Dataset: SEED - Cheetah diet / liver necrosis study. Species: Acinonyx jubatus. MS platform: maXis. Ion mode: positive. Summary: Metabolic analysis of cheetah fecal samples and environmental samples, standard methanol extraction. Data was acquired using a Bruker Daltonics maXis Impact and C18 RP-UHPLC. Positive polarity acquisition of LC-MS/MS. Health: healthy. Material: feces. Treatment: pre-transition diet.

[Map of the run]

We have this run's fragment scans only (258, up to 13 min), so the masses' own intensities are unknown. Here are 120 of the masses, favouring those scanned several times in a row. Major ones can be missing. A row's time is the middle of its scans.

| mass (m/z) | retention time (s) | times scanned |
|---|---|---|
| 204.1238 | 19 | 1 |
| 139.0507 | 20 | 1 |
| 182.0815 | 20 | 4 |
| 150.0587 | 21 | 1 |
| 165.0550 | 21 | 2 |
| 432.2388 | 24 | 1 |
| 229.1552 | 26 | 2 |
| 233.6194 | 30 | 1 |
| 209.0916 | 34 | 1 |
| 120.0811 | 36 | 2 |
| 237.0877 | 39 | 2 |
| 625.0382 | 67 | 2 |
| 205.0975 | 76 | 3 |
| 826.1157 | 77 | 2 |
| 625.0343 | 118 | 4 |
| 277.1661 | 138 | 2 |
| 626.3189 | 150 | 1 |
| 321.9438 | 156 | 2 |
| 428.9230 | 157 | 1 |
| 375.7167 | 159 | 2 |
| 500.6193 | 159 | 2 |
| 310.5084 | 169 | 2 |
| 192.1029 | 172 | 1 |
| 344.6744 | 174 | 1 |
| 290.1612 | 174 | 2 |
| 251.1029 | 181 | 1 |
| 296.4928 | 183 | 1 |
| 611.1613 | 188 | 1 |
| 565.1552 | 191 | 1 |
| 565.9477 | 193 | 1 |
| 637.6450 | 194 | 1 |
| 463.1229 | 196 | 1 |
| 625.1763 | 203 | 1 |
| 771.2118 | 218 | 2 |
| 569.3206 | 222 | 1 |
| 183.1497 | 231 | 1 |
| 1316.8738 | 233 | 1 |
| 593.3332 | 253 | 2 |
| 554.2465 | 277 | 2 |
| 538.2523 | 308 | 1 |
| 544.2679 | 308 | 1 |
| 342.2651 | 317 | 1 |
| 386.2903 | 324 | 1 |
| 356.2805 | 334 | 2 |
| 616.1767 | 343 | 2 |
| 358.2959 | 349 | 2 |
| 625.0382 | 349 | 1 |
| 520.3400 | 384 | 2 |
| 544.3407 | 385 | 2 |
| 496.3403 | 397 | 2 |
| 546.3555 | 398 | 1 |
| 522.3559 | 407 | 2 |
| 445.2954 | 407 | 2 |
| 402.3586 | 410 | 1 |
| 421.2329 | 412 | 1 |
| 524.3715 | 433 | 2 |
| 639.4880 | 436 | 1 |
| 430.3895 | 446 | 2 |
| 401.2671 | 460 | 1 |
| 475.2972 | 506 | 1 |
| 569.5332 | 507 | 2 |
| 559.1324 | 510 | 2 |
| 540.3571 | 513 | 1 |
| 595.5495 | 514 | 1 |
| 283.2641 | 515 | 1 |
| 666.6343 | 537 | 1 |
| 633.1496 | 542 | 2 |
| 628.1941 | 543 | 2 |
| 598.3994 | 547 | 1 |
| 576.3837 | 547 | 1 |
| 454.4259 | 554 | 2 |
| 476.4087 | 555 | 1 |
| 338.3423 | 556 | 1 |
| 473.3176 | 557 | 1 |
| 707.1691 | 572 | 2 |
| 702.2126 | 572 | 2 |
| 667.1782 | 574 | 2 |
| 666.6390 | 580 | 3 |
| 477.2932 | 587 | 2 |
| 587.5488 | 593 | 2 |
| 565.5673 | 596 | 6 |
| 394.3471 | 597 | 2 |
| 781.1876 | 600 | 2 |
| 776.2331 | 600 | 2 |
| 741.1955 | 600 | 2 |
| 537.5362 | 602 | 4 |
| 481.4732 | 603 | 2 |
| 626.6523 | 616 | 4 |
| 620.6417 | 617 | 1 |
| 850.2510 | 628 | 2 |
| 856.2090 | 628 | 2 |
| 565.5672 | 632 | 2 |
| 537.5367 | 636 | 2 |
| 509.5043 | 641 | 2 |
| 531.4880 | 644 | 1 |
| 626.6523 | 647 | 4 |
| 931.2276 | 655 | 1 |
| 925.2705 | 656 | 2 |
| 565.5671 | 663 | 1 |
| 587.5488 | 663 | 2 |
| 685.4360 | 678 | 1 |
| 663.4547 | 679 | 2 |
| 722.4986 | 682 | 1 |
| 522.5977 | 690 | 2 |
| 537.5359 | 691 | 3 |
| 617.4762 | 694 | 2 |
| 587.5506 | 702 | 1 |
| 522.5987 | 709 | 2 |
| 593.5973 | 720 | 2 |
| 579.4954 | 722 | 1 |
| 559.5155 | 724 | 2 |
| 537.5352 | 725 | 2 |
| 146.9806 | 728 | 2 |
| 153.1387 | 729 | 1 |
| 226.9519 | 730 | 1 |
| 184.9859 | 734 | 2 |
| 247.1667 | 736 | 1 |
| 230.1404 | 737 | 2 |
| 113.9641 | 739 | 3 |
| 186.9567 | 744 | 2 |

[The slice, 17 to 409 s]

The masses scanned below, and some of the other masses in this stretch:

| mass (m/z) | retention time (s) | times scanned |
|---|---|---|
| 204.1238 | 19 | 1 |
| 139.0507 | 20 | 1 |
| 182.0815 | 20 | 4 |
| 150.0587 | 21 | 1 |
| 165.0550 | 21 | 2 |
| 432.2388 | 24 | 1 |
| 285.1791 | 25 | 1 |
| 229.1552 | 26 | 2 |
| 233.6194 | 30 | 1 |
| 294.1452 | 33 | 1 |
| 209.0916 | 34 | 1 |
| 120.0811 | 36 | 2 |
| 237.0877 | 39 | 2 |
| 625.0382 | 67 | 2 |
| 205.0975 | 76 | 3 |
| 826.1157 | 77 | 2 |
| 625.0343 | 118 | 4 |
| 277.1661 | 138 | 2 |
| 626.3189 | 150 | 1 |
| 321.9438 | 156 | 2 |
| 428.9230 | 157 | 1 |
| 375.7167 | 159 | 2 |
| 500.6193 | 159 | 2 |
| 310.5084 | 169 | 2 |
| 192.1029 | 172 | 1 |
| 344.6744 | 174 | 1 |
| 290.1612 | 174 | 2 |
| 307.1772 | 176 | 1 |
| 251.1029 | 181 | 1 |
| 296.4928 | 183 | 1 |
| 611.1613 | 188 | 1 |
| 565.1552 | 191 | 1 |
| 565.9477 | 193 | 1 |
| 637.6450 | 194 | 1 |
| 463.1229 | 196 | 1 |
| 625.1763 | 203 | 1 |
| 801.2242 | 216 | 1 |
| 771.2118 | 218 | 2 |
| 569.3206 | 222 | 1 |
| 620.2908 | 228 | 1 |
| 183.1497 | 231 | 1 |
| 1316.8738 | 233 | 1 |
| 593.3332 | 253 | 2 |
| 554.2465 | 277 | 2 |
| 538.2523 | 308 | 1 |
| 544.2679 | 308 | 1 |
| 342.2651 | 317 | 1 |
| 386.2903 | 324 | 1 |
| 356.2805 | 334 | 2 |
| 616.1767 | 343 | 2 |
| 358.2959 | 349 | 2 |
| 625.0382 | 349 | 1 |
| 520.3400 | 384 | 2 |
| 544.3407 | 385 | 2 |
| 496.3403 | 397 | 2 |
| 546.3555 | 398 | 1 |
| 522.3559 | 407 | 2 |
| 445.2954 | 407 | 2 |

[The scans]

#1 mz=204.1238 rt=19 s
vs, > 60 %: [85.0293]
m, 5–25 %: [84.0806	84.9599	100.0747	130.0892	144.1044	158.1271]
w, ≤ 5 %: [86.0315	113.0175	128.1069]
The ion is C9H18NO4+. A better scan would help confirm this.
Fragment ions: m/z 84.0806 C5H10N+; m/z 85.0293 C4H5O2+

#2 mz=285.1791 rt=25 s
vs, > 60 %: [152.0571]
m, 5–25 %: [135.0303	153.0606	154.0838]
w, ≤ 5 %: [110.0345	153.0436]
The ion is C12H26N2NaO4+. This ion alone may not settle the call.
Fragment ions: m/z 154.0838 C6H13NNaO2+

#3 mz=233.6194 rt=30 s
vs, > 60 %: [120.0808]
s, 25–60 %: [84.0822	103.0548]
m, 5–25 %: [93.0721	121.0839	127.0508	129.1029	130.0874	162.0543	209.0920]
Formula: undetermined. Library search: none.

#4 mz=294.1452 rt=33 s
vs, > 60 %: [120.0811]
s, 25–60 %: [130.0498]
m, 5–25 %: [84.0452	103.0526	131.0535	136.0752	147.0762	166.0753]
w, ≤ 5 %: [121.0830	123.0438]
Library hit: Phe-Gln; C14H19N3O4; [M+H]+; NC(=O)CCC(NC(=O)C(N)Cc1ccccc1)C(=O)O.
Fragment ions: m/z 84.0452 C4H6NO+; m/z 120.0811 C8H10N+ phenylalanine immonium; m/z 130.0498 C5H8NO3+; m/z 136.0752 C8H10NO+; m/z 147.0762 C5H11N2O3+

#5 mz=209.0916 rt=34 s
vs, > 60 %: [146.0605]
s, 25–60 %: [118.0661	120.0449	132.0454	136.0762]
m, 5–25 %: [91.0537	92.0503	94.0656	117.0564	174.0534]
[M+H]+, C10H12N2O3, Nc1ccccc1C(=O)CC(N)C(=O)O, Kynurenine [level 2].
Fragment ions: m/z 91.0537 C7H7+; m/z 92.0503 C6H6N+; m/z 94.0656 C6H8N+; m/z 118.0661 C8H8N+; m/z 120.0449 C7H6NO+; m/z 132.0454 C8H6NO+; m/z 136.0762 C8H10NO+; m/z 146.0605 C9H8NO+

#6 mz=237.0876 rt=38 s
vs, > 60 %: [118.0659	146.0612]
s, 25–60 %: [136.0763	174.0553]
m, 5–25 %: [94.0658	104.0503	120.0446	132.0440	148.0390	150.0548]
Tentative: Formylkynurenine (C11H12N2O4, [M+H]+), NC(CC(=O)c1ccccc1NC=O)C(=O)O, or a close isomer.
Fragment ions: m/z 94.0658 C6H8N+; m/z 104.0503 C7H6N+; m/z 118.0659 C8H8N+; m/z 120.0446 C7H6NO+; m/z 132.0440 C8H6NO+; m/z 136.0763 C8H10NO+; m/z 146.0612 C9H8NO+; m/z 148.0390 C8H6NO2+; m/z 150.0548 C8H8NO2+; m/z 174.0553 C10H8NO2+

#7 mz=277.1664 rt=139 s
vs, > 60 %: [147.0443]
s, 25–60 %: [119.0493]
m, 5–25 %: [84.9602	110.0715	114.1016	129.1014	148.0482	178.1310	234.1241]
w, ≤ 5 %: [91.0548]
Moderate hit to Coumaroyl agmatine, NC(N)=NCCCCNC(=O)C=Cc1ccc(O)cc1; C14H20N4O2 as [M+H]+. The formula is firmer than the structure.
Fragment ions: m/z 91.0548 C7H7+; m/z 119.0493 C8H7O+; m/z 147.0443 C9H7O2+

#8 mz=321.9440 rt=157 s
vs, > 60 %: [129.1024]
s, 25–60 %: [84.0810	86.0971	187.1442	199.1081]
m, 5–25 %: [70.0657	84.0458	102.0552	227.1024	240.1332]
Small ions: 102.0552 C4H8NO2+, 86.0971 C5H12N+, 84.0810 C5H10N+, 70.0657 C4H8N+. Commonly read as 86.0971 (leucine or isoleucine immonium), 84.0810 (lysine or pipecolate immonium), 70.0657 (proline immonium), though other structures fit. Formula: undetermined. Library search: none.

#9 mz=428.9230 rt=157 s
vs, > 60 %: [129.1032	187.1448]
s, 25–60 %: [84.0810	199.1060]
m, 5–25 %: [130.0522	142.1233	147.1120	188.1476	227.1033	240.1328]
Small ions: 142.1233 C8H16NO+, 129.1032 C6H13N2O+, 84.0810 C5H10N+. Commonly read as 84.0810 (lysine or pipecolate immonium), though other structures fit. Formula: undetermined. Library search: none.

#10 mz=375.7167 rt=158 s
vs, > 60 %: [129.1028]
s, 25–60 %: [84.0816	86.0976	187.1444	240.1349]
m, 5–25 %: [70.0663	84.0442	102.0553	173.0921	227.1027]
Small ions: 173.0921 C7H13N2O3+, 129.1028 C6H13N2O+, 102.0553 C4H8NO2+, 84.0816 C5H10N+, 84.0442 C4H6NO+. Commonly read as 84.0816 (lysine or pipecolate immonium), 84.0442 (glutamate or glutamine fragment), though other structures fit. Formula: undetermined. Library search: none.

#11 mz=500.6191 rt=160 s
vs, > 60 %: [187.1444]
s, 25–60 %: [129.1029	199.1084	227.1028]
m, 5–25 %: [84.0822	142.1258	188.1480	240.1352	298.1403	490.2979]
Small ions: 129.1029 C6H13N2O+. Formula: undetermined. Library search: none.

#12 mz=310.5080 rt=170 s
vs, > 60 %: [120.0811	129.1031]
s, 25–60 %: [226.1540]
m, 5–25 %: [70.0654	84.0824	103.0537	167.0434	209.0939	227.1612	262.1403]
Small ions: 70.0654 C4H8N+. Commonly read as 70.0654 (proline immonium), though other structures fit. Formula: undetermined. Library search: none.

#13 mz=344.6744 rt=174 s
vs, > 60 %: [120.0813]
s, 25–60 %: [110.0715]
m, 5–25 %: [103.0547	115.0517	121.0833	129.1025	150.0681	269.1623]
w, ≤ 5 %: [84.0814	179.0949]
Small ions: 129.1025 C6H13N2O+, 120.0813 C8H10N+, 110.0715 C5H8N3+, 103.0547 C8H7+. Commonly read as 120.0813 (phenylalanine immonium), 110.0715 (histidine immonium), though other structures fit. Formula: undetermined. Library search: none.

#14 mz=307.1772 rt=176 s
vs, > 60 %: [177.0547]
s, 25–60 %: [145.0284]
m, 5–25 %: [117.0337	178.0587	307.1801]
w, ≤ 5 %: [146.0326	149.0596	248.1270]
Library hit: Feruloyl agmatine; C15H22N4O3; [M+H]+; COc1cc(C=CC(=O)NCCCCN=C(N)N)ccc1O.
Fragment ions: m/z 117.0337 C8H5O+; m/z 145.0284 C9H5O2+; m/z 149.0596 C9H9O2+; m/z 177.0547 C10H9O3+ feruloyl acylium; m/z 307.1801 precursor

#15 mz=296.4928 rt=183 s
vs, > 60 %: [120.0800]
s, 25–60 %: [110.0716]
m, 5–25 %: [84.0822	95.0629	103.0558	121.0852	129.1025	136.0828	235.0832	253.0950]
Formula: undetermined. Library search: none.

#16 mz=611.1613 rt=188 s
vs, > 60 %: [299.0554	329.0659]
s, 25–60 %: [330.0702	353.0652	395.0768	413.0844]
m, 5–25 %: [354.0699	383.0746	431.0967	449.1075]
The ion is C27H31O16+. Class: Flavonoids.
Fragment ions: m/z 299.0554 C16H11O6+; m/z 329.0659 C17H13O7+; m/z 353.0652 C19H13O7+; m/z 431.0967 C21H19O10+; m/z 449.1075 C21H21O11+

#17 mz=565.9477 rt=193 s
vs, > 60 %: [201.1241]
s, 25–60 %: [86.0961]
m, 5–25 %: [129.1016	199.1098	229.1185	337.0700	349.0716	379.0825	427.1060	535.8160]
Small ions: 86.0961 C5H12N+. Commonly read as 86.0961 (leucine or isoleucine immonium), though other structures fit. Formula: undetermined. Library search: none.

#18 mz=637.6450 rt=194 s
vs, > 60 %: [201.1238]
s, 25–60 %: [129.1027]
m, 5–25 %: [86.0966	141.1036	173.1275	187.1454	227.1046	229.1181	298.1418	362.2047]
Small ions: 129.1027 C6H13N2O+, 86.0966 C5H12N+. Formula: undetermined. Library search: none.

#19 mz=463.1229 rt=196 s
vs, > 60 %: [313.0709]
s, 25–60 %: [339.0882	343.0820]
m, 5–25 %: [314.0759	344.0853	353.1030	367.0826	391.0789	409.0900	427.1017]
The ion is C22H23O11+.
Fragment ions: m/z 313.0709 C17H13O6+; m/z 339.0882 C19H15O6+; m/z 343.0820 C18H15O7+; m/z 353.1030 C20H17O6+; m/z 367.0826 C20H15O7+

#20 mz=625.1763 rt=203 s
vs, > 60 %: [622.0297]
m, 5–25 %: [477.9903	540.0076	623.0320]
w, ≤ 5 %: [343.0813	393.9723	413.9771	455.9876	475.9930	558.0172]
The ion is C28H33O16+. Much of the strong signal is not assigned to this ion.

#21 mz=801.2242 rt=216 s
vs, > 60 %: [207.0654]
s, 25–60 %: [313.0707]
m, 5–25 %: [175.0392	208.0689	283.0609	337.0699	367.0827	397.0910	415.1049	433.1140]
[M+H]+ of C38H40O19; a weak lead is 6'''-O-Sinapoylsaponarin, COc1cc(C=CC(=O)OCC2OC(Oc3cc4oc(-c5ccc(O)cc5)cc(=O)c4c(O)c3C3OC(CO)C(O)C(O)C3O)C(O)C(O)C2O)cc(OC)c1O or something close to it.
Fragment ions: m/z 175.0392 C10H7O3+; m/z 207.0654 C11H11O4+; m/z 283.0609 C16H11O5+; m/z 313.0707 C17H13O6+; m/z 367.0827 C20H15O7+; m/z 415.1049 C21H19O9+; m/z 433.1140 C21H21O10+
Candidates for C38H40O19 [M+H]+, with the chance of each: 6'''-O-Sinapoylsaponarin, COc1cc(C=CC(=O)OCC2OC(Oc3cc4oc(-c5ccc(O)cc5)cc(=O)c4c(O)c3C3OC(CO)C(O)C(O)C3O)C(O)C(O)C2O)cc(OC)c1O 0.14; 2''-O-(6-sinapoylglucosyl)isovitexin, COc1cc(C=CC(=O)OCC2OC(OC3C(c4c(O)cc5oc(-c6ccc(O)cc6)cc(=O)c5c4O)OC(CO)C(O)C3O)C(O)C(O)C2O)cc(OC)c1O 0.09; other 0.77

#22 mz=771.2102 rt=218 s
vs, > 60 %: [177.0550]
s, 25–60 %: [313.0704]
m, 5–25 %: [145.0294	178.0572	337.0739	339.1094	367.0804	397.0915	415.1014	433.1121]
The ion is C37H39O18+. Class: Flavonoids.
Fragment ions: m/z 145.0294 C9H5O2+; m/z 177.0550 C10H9O3+; m/z 313.0704 C17H13O6+; m/z 339.1094 C16H19O8+; m/z 397.0915 C21H17O8+

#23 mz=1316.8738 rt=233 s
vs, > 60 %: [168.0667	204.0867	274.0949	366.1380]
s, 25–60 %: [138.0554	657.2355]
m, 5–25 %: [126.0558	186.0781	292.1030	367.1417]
Small ions: 168.0667 C8H10NO3+, 138.0554 C7H8NO2+, 126.0558 C6H8NO2+. Formula: undetermined. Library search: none.

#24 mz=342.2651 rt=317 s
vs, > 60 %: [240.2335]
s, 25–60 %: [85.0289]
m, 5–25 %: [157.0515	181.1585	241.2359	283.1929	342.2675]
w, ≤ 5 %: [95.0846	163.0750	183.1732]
The ion is C19H36NO4+. Class: Fatty Acyls. A better scan would help confirm this.
Fragment ions: m/z 85.0289 C4H5O2+; m/z 181.1585 C12H21O+; m/z 240.2335 C15H30NO+; m/z 342.2675 precursor

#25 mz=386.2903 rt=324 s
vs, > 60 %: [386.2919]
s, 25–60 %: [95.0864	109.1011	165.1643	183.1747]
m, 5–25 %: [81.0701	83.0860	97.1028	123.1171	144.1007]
The ion is C21H40NO5+.
Fragment ions: m/z 81.0701 C6H9+; m/z 83.0860 C6H11+; m/z 95.0864 C7H11+; m/z 109.1011 C8H13+; m/z 123.1171 C9H15+; m/z 165.1643 C12H21+; m/z 183.1747 C12H23O+; m/z 386.2919 precursor

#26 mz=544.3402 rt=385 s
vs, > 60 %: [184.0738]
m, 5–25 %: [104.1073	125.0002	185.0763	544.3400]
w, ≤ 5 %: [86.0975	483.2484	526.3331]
Fragments are those of a lysophosphatidylcholine. Mass fits LPC 20:4, C28H50NO7P, as [M+H]+. The chain is known only by its carbons and double bonds.
Fragment ions: m/z 104.1073 C5H14NO+; m/z 125.0002 C2H6O4P+; m/z 184.0738 C5H15NO4P+; m/z 526.3331 C28H49NO6P+; m/z 544.3400 precursor

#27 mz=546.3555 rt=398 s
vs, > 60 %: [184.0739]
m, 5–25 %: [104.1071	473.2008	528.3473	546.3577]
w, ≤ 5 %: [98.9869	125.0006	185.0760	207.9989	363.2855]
lysophosphatidylcholine; LPC 20:3; C28H52NO7P; [M+H]+.
Fragment ions: m/z 104.1071 C5H14NO+; m/z 125.0006 C2H6O4P+; m/z 184.0739 C5H15NO4P+; m/z 528.3473 C28H51NO6P+; m/z 546.3577 precursor

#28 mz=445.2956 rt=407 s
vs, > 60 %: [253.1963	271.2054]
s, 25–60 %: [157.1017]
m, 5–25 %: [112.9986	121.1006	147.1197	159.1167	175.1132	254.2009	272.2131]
C27H41O5+; most likely C27H40O5 as [M+H]+. No structure assigned.
Fragment ions: m/z 121.1006 C9H13+; m/z 157.1017 C12H13+; m/z 159.1167 C12H15+; m/z 175.1132 C12H15O+; m/z 253.1963 C19H25+; m/z 271.2054 C19H27O+; m/z 272.2131 C19H28O+•

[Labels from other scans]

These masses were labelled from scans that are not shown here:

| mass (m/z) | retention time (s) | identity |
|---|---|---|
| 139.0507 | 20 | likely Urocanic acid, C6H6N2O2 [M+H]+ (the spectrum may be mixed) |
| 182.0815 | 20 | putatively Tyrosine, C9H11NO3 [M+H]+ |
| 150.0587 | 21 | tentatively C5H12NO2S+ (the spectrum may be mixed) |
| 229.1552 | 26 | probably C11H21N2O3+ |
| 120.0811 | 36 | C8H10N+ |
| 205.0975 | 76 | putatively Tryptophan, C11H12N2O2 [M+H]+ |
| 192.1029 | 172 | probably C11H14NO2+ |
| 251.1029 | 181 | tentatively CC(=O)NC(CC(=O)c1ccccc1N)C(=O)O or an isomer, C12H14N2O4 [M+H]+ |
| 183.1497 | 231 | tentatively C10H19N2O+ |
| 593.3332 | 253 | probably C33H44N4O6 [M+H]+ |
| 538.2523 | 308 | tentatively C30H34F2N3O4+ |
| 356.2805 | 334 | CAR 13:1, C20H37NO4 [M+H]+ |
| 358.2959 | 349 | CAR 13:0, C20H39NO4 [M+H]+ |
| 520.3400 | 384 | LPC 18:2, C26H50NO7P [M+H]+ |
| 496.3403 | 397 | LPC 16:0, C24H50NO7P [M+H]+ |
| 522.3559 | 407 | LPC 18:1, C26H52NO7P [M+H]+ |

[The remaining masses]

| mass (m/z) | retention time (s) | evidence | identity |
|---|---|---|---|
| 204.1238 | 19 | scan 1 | probably C9H18NO4+ |
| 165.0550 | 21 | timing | probably [M+H-NH3]+ of the molecule that gives 182.0815 (putatively Tyrosine) |
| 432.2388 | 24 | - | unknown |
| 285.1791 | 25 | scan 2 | probably C12H26N2NaO4+ |
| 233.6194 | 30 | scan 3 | unknown |
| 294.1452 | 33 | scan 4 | putatively Phe-Gln, C14H19N3O4 [M+H]+ |
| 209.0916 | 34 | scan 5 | putatively Kynurenine, C10H12N2O3 [M+H]+ |
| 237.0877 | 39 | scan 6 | tentatively Formylkynurenine or an isomer, C11H12N2O4 [M+H]+ |
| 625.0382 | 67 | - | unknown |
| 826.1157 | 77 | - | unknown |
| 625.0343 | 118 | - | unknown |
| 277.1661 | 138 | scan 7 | tentatively Coumaroyl agmatine or an isomer, C14H20N4O2 [M+H]+ |
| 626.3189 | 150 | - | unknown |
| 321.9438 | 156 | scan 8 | unknown |
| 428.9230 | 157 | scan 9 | unknown |
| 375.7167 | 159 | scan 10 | unknown |
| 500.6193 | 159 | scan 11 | unknown |
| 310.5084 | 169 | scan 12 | unknown |
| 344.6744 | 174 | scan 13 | unknown |
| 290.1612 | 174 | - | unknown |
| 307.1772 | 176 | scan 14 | putatively Feruloyl agmatine, C15H22N4O3 [M+H]+ |
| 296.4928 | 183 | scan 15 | unknown |
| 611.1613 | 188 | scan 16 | C27H31O16+ |
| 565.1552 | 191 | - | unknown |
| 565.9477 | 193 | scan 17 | unknown |
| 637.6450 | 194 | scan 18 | unknown |
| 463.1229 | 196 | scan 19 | C22H23O11+ |
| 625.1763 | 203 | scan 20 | probably C28H33O16+ (the spectrum may be mixed) |
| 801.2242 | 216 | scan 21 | tentatively 6'''-O-Sinapoylsaponarin or an isomer, C38H40O19 [M+H]+ |
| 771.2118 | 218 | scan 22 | C37H39O18+ |
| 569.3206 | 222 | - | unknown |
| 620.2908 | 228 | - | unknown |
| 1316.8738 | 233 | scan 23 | unknown |
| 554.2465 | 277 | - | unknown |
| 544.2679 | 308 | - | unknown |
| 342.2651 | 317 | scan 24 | probably C19H36NO4+ |
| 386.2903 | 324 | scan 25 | C21H40NO5+ |
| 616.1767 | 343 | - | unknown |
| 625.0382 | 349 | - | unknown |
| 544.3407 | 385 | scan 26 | LPC 20:4, C28H50NO7P [M+H]+ |
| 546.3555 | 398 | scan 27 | LPC 20:3, C28H52NO7P [M+H]+ |
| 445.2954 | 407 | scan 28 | probably C27H40O5 [M+H]+ |

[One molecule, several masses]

- At 20 s, 2 masses probably come from one molecule, putatively Tyrosine (C9H11NO3): 182.0815 [M+H]+ and 165.0550 [M+H-NH3]+.